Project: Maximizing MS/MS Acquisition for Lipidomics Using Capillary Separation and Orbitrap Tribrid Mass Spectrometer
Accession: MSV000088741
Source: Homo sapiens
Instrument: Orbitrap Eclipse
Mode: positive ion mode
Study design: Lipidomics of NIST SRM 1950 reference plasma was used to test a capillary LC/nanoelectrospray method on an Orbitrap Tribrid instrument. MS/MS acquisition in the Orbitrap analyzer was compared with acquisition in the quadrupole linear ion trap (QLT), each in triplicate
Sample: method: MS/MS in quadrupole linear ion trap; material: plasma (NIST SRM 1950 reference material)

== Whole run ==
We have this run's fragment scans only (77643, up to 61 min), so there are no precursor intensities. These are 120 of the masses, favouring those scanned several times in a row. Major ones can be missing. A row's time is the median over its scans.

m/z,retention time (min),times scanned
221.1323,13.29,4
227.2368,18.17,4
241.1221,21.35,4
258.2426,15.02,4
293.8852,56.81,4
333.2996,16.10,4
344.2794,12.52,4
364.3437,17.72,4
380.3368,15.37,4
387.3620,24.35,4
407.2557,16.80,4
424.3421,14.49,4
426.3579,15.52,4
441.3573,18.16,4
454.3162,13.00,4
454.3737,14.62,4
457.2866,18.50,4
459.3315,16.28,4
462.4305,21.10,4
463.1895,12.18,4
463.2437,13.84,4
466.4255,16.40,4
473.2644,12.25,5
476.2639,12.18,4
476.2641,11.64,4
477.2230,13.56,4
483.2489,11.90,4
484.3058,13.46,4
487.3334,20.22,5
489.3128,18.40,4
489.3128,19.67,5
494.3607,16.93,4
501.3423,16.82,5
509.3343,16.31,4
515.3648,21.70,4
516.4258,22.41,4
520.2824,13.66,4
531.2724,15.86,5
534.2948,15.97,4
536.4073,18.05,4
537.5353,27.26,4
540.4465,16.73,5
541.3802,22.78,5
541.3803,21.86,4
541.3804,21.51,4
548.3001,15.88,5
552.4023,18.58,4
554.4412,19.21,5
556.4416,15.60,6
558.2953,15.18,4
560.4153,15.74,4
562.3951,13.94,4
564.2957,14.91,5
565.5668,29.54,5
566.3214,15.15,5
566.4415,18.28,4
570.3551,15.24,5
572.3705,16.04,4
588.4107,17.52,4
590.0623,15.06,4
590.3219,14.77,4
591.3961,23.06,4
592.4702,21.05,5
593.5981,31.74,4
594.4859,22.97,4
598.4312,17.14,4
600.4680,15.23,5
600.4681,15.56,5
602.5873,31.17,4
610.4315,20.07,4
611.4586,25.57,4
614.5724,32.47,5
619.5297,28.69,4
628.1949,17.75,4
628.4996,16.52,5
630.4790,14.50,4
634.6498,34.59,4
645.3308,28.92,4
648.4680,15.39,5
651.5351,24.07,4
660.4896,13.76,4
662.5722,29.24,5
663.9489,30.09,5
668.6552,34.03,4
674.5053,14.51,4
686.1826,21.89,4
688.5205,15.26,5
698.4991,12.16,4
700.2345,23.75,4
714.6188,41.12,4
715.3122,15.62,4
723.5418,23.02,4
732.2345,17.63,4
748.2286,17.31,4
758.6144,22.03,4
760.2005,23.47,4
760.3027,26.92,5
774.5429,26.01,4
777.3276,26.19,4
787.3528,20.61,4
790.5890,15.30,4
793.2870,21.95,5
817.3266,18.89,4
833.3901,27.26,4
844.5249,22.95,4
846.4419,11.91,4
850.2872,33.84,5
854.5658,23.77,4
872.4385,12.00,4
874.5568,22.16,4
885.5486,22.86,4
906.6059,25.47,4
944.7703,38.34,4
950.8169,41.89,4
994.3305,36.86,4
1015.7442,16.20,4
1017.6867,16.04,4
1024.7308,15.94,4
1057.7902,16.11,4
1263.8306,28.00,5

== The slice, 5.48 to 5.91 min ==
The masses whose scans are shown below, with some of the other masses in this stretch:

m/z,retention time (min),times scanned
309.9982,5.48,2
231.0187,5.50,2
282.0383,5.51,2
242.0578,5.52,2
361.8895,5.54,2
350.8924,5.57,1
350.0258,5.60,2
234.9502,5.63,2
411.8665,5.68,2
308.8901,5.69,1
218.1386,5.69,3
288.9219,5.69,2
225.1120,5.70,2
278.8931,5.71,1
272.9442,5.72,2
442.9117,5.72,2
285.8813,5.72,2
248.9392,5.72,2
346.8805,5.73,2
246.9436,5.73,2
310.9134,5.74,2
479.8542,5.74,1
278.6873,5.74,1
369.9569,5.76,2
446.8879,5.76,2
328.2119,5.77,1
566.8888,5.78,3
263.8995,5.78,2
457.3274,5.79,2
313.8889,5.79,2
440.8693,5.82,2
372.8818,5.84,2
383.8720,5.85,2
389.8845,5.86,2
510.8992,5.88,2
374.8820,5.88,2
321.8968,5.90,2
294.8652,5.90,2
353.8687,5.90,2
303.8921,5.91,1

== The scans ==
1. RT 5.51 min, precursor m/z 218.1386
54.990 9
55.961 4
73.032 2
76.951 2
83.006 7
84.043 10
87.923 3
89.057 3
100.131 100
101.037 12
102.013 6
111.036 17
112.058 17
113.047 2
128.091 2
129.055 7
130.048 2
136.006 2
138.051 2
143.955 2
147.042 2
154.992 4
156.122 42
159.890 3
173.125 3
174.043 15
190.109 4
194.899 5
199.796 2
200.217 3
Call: Best ion formula, uncertain: C10H20NO4+. Much of the strong signal is not assigned to this ion.

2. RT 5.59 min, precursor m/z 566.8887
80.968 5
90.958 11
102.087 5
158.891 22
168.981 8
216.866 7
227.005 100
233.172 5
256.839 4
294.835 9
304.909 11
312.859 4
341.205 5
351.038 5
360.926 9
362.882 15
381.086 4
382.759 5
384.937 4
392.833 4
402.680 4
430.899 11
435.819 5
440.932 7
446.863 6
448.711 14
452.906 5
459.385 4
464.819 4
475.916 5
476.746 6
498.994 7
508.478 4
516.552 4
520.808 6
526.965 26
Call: Likely salt cluster ion. Confidence 0.65.

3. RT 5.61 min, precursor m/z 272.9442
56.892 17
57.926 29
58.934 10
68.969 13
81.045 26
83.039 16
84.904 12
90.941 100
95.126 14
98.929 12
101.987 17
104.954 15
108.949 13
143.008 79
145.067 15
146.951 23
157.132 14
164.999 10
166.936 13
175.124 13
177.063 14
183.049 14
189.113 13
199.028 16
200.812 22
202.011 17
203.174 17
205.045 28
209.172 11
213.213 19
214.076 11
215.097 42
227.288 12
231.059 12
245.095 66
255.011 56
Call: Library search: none. Formula: undetermined.

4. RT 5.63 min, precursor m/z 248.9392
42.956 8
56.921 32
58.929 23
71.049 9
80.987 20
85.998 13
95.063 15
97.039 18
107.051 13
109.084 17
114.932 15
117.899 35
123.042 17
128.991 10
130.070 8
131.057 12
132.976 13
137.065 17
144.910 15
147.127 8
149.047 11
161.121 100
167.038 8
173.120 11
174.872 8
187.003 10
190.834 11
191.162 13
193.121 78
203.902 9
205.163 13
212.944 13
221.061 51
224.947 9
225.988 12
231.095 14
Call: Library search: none. Formula: undetermined.

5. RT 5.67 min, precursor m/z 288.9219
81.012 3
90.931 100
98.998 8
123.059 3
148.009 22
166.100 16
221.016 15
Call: Likely inorganic or metal-containing ion. This scan alone may not settle the call. Confidence 0.78.

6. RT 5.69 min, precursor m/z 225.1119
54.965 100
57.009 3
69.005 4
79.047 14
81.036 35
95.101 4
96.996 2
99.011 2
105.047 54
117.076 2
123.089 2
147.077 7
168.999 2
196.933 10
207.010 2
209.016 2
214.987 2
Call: Composition C12H17O4+; not identified further. This scan alone may not settle the call. Much of the strong signal is not assigned to this ion.

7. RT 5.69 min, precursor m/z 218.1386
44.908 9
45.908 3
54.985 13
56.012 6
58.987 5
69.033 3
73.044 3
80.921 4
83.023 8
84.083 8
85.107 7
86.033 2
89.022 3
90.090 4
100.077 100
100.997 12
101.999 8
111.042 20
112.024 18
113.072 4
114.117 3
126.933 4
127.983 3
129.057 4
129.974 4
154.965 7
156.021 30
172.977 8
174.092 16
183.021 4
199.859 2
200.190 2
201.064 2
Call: Best ion formula, uncertain: C10H20NO4+.

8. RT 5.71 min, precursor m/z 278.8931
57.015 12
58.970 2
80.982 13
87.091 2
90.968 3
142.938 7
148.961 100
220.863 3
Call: Likely inorganic or metal-containing ion. Confidence 0.65.

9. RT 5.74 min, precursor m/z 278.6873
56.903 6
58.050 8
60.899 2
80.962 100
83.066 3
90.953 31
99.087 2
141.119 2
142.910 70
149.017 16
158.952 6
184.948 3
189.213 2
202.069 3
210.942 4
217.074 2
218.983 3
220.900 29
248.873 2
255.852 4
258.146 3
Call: Likely inorganic or metal-containing ion. Confidence 0.65.

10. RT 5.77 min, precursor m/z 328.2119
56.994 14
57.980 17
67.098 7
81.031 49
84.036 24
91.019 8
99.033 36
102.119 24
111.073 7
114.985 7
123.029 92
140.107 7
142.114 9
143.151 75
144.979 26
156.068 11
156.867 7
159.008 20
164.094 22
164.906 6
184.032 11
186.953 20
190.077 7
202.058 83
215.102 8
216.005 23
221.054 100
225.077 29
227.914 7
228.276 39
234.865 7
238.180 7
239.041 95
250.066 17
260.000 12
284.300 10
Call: Best ion formula, uncertain: C17H30NO5+. Much of the strong signal is not assigned to this ion.

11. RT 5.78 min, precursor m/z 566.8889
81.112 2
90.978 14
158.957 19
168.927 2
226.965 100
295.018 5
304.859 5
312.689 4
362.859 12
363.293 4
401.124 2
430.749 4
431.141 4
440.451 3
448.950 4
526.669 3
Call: Likely salt cluster ion. Confidence 0.65.

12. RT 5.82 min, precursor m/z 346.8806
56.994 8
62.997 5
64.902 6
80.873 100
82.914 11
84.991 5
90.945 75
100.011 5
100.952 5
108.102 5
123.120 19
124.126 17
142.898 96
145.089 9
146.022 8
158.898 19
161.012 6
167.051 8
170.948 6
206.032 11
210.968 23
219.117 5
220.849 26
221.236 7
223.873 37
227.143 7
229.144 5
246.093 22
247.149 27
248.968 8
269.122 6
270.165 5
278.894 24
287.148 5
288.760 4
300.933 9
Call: Likely inorganic or metal-containing ion. This scan alone may not settle the call. Confidence 0.78.

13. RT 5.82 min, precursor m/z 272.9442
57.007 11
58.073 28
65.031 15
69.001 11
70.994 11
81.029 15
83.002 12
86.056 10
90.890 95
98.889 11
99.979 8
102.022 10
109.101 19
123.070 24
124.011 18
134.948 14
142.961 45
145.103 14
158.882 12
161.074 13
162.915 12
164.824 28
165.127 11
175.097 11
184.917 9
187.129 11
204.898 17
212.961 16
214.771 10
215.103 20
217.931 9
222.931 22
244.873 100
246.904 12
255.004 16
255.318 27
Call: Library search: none. Formula: undetermined.

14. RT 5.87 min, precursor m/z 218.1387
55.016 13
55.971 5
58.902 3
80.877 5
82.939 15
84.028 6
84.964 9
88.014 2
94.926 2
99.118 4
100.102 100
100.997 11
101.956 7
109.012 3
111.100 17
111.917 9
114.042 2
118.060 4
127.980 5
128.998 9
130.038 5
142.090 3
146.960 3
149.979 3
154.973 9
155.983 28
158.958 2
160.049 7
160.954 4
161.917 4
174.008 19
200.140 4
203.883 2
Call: Best ion formula, uncertain: C10H20NO4+. Much of the strong signal is not assigned to this ion.

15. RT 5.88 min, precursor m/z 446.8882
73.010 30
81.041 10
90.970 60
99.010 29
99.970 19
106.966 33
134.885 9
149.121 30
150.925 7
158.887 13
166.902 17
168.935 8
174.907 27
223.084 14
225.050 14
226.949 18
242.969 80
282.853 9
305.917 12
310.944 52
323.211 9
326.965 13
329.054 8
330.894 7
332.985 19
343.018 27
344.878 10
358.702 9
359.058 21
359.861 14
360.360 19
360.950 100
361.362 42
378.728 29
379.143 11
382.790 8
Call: Likely inorganic or metal-containing ion. Confidence 0.65.

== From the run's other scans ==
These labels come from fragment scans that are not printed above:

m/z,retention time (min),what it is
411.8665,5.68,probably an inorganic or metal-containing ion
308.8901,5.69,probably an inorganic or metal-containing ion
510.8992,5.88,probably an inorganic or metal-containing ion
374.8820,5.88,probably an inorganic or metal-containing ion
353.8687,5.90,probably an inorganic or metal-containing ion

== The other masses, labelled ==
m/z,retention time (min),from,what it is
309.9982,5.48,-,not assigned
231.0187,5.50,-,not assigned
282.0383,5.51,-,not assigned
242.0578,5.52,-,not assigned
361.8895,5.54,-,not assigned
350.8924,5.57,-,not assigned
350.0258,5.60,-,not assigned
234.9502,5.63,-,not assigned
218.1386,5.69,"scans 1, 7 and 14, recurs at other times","tentatively C10H20NO4+ (the spectrum may be mixed) (perhaps background, or a peak's tail)"
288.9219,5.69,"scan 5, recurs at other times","probably an inorganic or metal-containing ion (perhaps background, or a peak's tail)"
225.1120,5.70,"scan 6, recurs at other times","probably C12H17O4+ (the spectrum may be mixed) (perhaps background, or a peak's tail)"
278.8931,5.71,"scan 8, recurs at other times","probably an inorganic or metal-containing ion (perhaps background, or a peak's tail)"
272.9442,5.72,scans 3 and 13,not assigned
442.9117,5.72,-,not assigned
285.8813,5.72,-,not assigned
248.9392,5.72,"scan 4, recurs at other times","not assigned (perhaps background, or a peak's tail)"
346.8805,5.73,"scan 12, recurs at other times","probably an inorganic or metal-containing ion (perhaps background, or a peak's tail)"
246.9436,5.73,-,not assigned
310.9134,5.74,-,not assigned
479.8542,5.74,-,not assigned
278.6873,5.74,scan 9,probably an inorganic or metal-containing ion
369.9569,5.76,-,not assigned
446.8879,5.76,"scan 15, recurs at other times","probably an inorganic or metal-containing ion (perhaps background, or a peak's tail)"
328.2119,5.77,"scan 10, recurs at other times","tentatively C17H30NO5+ (the spectrum may be mixed) (perhaps background, or a peak's tail)"
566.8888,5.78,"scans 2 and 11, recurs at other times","probably a salt cluster ion (perhaps background, or a peak's tail)"
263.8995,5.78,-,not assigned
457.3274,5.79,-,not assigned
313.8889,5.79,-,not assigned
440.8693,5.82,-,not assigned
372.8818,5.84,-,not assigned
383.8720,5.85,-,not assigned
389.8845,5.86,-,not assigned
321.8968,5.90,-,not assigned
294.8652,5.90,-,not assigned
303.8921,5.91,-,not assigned